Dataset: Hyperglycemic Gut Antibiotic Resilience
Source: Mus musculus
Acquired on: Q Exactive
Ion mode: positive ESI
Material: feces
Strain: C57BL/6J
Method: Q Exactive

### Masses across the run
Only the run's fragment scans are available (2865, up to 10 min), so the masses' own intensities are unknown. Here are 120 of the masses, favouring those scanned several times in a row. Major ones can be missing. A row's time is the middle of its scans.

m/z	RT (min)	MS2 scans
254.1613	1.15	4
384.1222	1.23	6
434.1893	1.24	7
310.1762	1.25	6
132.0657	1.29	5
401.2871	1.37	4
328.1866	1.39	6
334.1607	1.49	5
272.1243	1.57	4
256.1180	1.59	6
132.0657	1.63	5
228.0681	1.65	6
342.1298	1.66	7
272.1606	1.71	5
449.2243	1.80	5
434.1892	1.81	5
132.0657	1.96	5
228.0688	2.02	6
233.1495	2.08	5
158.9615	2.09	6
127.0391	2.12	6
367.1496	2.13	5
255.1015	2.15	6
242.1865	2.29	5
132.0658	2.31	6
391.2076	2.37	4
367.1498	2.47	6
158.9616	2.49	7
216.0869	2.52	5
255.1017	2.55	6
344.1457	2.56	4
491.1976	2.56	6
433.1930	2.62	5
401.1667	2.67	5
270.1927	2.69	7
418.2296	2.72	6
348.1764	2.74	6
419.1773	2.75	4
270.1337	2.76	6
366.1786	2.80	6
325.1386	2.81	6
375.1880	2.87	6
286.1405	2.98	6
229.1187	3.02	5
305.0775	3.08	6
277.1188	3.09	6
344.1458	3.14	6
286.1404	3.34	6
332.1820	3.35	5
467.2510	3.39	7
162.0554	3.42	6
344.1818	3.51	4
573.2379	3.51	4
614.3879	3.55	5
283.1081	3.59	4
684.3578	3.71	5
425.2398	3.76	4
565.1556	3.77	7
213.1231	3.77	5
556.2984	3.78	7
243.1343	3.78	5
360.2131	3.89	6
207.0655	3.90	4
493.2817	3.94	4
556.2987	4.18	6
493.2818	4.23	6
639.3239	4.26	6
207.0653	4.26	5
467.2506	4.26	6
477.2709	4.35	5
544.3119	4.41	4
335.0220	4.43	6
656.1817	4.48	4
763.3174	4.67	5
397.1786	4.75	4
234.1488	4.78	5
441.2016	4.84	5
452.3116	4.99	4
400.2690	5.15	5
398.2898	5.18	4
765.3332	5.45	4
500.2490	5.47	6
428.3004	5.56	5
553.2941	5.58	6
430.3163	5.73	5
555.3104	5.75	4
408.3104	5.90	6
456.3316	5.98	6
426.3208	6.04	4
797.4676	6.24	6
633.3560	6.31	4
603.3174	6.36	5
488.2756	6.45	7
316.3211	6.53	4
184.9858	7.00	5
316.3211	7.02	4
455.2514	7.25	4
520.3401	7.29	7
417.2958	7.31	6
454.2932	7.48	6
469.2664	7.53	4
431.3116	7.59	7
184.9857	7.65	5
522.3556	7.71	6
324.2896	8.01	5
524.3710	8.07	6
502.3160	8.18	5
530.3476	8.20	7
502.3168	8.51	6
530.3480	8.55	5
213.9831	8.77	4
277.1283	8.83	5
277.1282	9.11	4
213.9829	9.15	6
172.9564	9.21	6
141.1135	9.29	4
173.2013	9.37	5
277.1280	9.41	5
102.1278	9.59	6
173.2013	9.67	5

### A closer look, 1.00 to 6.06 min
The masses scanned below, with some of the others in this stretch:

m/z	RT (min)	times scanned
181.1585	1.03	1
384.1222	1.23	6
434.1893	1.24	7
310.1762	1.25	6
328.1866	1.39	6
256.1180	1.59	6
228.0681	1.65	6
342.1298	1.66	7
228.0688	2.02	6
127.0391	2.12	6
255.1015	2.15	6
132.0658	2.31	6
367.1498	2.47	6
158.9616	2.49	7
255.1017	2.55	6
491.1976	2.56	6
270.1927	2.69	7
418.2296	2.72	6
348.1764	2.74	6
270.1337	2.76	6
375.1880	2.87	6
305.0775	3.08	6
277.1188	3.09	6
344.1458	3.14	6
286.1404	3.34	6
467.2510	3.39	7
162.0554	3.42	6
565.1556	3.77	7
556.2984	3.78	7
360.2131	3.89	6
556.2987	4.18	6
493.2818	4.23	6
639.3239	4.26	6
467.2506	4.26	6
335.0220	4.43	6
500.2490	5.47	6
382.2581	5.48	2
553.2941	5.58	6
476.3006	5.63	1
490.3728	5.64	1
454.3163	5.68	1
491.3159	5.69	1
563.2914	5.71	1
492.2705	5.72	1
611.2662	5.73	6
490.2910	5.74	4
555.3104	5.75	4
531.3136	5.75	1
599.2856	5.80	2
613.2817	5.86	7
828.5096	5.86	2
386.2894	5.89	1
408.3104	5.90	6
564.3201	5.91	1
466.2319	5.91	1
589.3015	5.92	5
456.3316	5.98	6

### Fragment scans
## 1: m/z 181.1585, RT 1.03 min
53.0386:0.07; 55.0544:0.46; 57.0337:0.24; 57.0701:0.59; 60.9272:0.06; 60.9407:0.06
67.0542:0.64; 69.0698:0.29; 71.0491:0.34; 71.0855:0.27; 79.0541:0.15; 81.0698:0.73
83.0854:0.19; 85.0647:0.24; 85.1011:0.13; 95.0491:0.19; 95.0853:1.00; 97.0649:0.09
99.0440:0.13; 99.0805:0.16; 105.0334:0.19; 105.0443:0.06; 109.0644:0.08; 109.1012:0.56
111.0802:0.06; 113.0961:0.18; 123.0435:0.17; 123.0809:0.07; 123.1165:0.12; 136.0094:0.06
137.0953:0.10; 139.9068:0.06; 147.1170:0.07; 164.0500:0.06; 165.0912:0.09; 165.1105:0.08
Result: Assigned ions: 95.0853 C7H11+, 81.0698 C6H9+. Ion formula C12H21O+; adduct and structure open. Estimated probability 1.00.

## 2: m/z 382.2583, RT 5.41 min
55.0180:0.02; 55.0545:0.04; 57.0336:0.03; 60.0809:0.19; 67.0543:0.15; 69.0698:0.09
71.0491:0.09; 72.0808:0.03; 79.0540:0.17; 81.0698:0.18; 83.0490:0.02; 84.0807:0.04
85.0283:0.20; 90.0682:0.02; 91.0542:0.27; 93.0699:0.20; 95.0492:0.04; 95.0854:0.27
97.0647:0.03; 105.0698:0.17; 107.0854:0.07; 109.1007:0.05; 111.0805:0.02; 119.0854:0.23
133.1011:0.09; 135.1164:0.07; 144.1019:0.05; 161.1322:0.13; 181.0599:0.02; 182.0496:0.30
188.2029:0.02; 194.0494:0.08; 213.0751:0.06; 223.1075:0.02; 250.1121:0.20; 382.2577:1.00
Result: Assigned ions: 119.0854 C9H11+, 95.0854 C7H11+, 91.0542 C7H7+. Fragments are those of a acylcarnitine. Mass fits CAR 14:3;O, C21H35NO5, as [M+H]+. Only the carbons, unsaturation and extra oxygens of the chain are known.

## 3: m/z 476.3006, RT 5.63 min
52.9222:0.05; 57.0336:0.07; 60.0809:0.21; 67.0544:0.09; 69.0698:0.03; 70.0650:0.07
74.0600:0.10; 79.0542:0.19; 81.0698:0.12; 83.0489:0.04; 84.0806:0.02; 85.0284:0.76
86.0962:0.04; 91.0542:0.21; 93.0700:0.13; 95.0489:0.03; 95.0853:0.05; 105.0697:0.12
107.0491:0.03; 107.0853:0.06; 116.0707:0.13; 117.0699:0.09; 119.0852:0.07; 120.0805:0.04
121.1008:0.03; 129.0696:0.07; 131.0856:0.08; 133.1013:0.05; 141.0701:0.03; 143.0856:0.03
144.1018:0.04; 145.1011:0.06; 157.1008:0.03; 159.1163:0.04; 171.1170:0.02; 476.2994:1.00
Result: Assigned ions: 91.0542 C7H7+, 85.0284 C4H5O2+, 79.0542 C6H7+, 60.0809 C3H10N+. A weak lead: CAR 20:6;O2, C27H41NO6, [M+H]+. Estimated probability 0.70.

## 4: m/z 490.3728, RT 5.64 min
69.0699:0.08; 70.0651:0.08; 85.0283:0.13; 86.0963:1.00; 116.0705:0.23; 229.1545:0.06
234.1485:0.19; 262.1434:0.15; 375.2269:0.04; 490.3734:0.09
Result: Small ions: 116.0705 C5H10NO2+, 86.0963 C5H12N+, 85.0283 C4H5O2+, 70.0651 C4H8N+, 69.0699 C5H9+. Formula candidates: C26H52NO7+, score 0.51. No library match.

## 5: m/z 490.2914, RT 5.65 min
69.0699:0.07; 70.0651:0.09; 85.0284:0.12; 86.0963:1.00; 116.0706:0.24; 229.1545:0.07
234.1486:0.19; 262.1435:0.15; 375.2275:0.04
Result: Peaks explained: 234.1486 C14H20NO2+, 116.0706 C5H10NO2+, 86.0963 C5H12N+. C26H40N3O6+; most likely C26H39N3O6 as [M+H]+. No structure assigned. Estimated probability 0.86. Likely class: Carboxylic acids and derivatives.

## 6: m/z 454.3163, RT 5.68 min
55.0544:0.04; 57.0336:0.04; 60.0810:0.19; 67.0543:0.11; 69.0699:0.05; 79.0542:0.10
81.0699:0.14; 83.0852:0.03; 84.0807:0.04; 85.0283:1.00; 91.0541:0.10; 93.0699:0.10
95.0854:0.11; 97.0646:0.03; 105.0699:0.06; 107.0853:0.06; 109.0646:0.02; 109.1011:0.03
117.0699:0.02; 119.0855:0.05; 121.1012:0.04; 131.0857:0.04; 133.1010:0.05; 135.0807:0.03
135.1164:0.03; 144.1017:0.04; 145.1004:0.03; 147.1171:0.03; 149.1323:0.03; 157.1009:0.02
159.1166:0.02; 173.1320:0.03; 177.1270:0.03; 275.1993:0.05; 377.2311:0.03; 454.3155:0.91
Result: CAR 18:3;O2, C25H43NO6, [M+H]+; acylcarnitine by its class-specific fragments.

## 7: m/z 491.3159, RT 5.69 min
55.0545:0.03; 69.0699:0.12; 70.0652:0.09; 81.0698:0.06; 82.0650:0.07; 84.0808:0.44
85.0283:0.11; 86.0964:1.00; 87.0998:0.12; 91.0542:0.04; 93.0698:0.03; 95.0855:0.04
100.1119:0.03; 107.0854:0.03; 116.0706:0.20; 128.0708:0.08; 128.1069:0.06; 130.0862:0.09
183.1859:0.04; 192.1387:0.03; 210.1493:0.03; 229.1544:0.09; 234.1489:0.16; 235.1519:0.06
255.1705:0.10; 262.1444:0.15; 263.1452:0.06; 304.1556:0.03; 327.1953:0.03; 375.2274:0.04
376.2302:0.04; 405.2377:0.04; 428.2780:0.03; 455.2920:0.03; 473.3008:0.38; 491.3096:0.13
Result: Small ions: 116.0706 C5H10NO2+, 86.0964 C5H12N+, 85.0283 C4H5O2+, 84.0808 C5H10N+, 69.0699 C5H9+. No confident formula. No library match.

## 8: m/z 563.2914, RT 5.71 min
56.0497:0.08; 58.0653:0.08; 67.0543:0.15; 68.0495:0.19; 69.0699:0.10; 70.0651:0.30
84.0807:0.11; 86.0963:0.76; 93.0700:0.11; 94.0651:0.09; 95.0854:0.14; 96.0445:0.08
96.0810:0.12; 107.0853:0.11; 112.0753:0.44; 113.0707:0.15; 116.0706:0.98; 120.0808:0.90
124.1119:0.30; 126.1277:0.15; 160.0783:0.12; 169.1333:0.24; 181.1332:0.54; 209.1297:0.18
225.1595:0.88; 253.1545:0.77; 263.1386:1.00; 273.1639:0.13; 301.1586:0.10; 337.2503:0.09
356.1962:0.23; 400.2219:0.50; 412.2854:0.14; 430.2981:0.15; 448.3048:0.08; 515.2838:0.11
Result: Assigned ions: 263.1386 C14H19N2O3+, 116.0706 C5H10NO2+. C28H43N4O6S+; most likely C28H42N4O6S as [M+H]+. No structure assigned. Estimated probability 0.84.

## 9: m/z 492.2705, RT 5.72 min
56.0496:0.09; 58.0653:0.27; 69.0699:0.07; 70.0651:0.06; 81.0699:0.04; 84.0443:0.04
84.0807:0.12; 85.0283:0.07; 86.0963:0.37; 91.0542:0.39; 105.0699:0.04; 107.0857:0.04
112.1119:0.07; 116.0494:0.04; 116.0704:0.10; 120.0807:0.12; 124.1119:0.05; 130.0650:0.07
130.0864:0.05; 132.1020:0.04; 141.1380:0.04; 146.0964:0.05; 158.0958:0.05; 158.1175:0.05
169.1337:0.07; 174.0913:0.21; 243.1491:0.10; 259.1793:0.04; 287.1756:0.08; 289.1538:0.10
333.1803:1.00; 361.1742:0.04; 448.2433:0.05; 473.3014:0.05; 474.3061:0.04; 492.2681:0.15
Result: Elutes with scan 6, and together they fit one molecule, C25H43NO6, as [M+H]+ there and [M+K]+ here. Going by this scan only: Ion formula probably C25H38N3O7+. Estimated probability 0.52.

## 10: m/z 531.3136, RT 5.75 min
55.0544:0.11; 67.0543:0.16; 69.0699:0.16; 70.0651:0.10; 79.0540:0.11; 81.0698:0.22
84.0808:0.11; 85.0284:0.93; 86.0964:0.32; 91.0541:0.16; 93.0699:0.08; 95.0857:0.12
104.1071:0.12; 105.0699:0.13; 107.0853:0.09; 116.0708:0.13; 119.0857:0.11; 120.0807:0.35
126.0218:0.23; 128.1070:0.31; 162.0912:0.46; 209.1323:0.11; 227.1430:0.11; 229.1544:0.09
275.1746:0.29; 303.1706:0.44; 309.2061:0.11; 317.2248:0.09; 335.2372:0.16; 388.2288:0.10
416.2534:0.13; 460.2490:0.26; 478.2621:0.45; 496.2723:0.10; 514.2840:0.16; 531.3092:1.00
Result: Small ions: 128.1070 C7H14NO+, 120.0807 C8H10N+, 86.0964 C5H12N+, 85.0284 C4H5O2+, 81.0698 C6H9+. No confident formula. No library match.

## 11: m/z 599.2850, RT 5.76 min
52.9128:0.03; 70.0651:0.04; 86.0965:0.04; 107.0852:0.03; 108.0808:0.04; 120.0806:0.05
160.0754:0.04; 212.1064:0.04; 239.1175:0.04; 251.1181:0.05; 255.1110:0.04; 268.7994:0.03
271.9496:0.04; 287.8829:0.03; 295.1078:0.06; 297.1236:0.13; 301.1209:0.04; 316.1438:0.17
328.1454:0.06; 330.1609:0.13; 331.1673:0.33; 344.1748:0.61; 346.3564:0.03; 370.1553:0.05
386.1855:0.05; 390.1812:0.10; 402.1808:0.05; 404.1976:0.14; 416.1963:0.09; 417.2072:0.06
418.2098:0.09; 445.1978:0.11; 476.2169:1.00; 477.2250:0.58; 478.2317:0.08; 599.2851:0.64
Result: Fragments: 476.2169 C27H30N3O5+, 344.1748 C22H22N3O+, 316.1438 C20H18N3O+. C34H39N4O6+; most likely C34H38N4O6 as [M+H]+. No structure assigned. Estimated probability 0.88. Likely class: Tetrapyrroles and derivatives.

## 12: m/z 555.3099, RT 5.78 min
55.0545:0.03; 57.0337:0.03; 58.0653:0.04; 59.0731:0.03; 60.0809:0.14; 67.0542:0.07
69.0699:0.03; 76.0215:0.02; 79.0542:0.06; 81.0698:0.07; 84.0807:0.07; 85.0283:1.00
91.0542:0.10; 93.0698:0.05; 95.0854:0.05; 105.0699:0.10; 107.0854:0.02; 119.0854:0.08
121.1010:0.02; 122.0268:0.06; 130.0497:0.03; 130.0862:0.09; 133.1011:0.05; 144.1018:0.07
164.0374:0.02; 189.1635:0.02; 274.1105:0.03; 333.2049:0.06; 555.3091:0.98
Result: Formula candidates: C28H47N2O7S+, score 0.58. Assuming C28H47N2O7S+: fragment formulas: 130.0862 C6H12NO2+, 119.0854 C9H11+, 105.0699 C8H9+, 91.0542 C7H7+, 85.0283 C4H5O2+, 60.0809 C3H10N+. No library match.

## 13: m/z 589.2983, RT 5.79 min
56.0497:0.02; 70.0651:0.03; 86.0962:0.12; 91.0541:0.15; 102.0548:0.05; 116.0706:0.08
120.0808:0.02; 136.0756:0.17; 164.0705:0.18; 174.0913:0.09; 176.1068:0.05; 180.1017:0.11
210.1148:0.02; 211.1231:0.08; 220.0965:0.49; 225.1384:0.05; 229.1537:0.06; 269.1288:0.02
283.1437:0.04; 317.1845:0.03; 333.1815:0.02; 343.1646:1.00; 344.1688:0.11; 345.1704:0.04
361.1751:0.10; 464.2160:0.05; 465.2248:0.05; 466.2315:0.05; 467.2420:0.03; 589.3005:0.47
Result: Small ions: 136.0756 C8H10NO+, 116.0706 C5H10NO2+, 91.0541 C7H7+, 86.0962 C5H12N+. No confident formula. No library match.

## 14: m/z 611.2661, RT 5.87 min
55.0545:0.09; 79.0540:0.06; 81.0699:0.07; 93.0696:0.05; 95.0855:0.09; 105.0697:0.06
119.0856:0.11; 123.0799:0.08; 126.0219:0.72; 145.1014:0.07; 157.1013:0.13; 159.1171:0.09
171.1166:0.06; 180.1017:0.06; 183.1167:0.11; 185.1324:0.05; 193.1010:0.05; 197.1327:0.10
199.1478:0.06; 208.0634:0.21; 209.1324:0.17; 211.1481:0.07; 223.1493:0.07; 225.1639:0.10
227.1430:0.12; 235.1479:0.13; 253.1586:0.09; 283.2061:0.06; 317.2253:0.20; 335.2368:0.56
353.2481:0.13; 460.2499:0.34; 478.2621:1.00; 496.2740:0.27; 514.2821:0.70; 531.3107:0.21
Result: Losses from the precursor: SO3 to 531.3107. Fragments: 514.2821 C26H44NO7S+, 496.2740 C23H46NO6S2+, 126.0219 C2H8NO3S+. C26H47N2O10S2+; most likely C26H43NO10S2 as [M+NH4]+. No structure assigned. Estimated probability 0.85.
Structure candidates for C26H43NO10S2 [M+NH4]+, most likely first:
CC(CCC(=O)NCCS(=O)(=O)O)C1CCC2C3C(=O)CC4CC(OS(=O)(=O)O)CCC4(C)C3CC(O)C12C (in silico) (0.06)
CC(CCC(=O)NCCS(=O)(=O)O)C1CCC2C3C(OS(=O)(=O)O)CC4CC(=O)CCC4(C)C3CC(O)C12C (in silico) (0.04)
other (0.90)

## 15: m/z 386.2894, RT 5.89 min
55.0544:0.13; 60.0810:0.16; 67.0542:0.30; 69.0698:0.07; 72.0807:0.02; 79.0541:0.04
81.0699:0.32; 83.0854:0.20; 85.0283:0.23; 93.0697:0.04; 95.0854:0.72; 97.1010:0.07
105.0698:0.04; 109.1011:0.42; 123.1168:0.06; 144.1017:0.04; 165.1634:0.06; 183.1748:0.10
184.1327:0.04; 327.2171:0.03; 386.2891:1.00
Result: Ion formula C21H40NO5+; adduct and structure open. Estimated probability 1.00. Likely class: Fatty Acyls.

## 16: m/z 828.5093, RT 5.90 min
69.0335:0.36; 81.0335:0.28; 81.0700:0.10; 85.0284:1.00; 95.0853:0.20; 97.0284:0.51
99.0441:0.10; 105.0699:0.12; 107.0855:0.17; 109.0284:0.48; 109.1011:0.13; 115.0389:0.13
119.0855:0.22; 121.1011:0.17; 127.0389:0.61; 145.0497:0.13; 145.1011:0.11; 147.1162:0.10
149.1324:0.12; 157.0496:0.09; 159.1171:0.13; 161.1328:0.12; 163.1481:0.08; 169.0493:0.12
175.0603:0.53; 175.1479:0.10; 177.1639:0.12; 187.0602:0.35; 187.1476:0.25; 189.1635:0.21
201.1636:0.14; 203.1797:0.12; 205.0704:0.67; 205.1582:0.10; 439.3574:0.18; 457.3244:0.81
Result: Assigned product ions: 205.0704 C8H13O6+, 175.0603 C7H11O5+, 127.0389 C6H7O3+, 109.0284 C6H5O2+, 97.0284 C5H5O2+, 85.0284 C4H5O2+. C43H74NO14+; most likely C43H70O14 as [M+NH4]+. No structure assigned. Estimated probability 0.89.

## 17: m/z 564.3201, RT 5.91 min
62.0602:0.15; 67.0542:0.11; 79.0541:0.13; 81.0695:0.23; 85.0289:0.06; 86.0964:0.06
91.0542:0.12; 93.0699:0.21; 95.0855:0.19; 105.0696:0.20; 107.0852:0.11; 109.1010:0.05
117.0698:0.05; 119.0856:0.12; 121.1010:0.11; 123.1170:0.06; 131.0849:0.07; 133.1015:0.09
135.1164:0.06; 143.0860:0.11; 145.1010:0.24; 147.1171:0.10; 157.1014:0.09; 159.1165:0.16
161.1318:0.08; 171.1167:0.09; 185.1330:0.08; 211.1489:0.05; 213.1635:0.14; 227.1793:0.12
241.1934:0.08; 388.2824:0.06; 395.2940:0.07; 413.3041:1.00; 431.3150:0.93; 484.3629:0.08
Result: Assigned ions: 159.1165 C12H15+, 145.1010 C11H13+, 105.0696 C8H9+, 95.0855 C7H11+, 93.0699 C7H9+, 81.0695 C6H9+. C27H50NO9S+; most likely C27H46O9S as [M+NH4]+. No structure assigned. Estimated probability 0.97. Likely class: Steroids and steroid derivatives.

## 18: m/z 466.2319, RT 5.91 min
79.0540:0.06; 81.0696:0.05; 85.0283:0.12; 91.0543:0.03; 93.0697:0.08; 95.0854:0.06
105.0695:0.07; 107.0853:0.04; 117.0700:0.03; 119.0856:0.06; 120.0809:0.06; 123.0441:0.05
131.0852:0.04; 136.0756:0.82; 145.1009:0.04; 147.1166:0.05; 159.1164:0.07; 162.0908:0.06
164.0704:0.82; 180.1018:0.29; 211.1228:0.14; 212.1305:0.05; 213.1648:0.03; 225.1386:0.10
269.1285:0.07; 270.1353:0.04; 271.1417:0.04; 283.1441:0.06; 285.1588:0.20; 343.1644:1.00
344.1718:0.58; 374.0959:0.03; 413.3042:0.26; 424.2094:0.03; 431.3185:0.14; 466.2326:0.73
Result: Ion formula probably C26H32N3O5+. May be an in-source fragment. Estimated probability 0.57.

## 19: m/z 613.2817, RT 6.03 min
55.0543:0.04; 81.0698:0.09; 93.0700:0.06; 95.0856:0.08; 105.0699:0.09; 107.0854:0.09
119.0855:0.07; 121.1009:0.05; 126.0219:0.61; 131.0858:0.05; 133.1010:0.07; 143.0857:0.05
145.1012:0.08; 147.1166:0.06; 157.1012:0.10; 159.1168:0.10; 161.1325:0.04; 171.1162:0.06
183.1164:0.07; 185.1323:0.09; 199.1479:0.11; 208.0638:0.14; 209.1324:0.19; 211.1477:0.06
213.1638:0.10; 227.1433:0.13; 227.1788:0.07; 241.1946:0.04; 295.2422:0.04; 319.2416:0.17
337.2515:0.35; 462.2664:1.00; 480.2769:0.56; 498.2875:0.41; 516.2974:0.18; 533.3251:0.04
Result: Tentatively 3-Sulfocholyltaurine, CC(CCC(=O)NCCS(=O)(=O)O)C1CCC2C3C(O)CC4CC(OS(=O)(=O)O)CCC4(C)C3CC(O)C12C or a related isomer (C26H45NO10S2, [M+NH4]+). Estimated probability 0.52. Likely class: Steroids and steroid derivatives.
Structure candidates for C26H45NO10S2 [M+NH4]+, most likely first:
3-Sulfocholyltaurine, CC(CCC(=O)NCCS(=O)(=O)O)C1CCC2C3C(O)CC4CC(OS(=O)(=O)O)CCC4(C)C3CC(O)C12C (0.26)
CC(CCC(=O)NCCS(=O)(=O)O)C1CCC2C3C(OS(=O)(=O)O)CC4CC(O)CCC4(C)C3CC(O)C12C (0.16)
other (0.58)

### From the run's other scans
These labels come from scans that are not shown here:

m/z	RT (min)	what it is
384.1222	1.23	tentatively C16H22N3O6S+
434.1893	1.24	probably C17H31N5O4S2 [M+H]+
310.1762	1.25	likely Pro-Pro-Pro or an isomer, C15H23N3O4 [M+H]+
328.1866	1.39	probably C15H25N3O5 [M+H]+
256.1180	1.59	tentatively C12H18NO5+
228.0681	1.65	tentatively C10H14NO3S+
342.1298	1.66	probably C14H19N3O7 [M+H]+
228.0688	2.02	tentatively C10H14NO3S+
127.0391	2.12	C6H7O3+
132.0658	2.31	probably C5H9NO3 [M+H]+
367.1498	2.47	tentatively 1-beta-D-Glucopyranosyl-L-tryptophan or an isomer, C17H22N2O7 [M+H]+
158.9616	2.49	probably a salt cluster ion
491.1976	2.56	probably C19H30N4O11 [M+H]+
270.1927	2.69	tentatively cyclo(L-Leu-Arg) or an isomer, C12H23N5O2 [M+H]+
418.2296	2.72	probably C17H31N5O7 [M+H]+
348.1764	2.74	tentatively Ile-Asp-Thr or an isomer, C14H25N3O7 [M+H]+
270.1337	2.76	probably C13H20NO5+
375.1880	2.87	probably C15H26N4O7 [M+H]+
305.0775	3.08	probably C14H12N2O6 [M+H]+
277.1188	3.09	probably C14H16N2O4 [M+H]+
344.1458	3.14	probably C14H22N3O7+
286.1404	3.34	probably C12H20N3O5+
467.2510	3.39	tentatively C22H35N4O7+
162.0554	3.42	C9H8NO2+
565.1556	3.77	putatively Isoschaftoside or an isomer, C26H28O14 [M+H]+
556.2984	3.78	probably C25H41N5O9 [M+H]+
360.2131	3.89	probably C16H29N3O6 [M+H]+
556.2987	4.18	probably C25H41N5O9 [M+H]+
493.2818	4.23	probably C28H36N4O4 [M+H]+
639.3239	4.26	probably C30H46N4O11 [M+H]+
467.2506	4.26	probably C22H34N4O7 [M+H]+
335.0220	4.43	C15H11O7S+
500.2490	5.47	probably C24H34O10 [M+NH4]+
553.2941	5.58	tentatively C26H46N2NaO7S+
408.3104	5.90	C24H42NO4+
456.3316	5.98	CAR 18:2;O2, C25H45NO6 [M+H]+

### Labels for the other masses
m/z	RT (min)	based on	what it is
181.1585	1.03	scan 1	C12H21O+
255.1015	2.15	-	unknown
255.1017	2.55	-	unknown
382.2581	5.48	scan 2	CAR 14:3;O, C21H35NO5 [M+H]+
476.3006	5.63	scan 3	tentatively CAR 20:6;O2, C27H41NO6 [M+H]+
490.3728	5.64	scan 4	unknown
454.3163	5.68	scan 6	CAR 18:3;O2, C25H43NO6 [M+H]+
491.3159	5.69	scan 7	unknown
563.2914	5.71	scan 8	probably C28H42N4O6S [M+H]+
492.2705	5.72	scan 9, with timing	tentatively C25H38N3O7+, though it may just be [M+K]+ of the molecule that gives 454.3163 (CAR 18:3;O2)
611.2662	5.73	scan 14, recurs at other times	probably C26H43NO10S2 [M+NH4]+ (perhaps background, or a peak's tail)
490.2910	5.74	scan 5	probably C26H39N3O6 [M+H]+
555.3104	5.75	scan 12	unknown
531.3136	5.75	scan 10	unknown
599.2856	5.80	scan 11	probably C34H38N4O6 [M+H]+
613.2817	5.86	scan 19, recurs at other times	tentatively 3-Sulfocholyltaurine or an isomer, C26H45NO10S2 [M+NH4]+ (perhaps background, or a peak's tail)
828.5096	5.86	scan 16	probably C43H70O14 [M+NH4]+
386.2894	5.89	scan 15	C21H40NO5+
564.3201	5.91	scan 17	probably C27H46O9S [M+NH4]+
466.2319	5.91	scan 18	tentatively C26H32N3O5+
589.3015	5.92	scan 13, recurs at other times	unknown (perhaps background, or a peak's tail)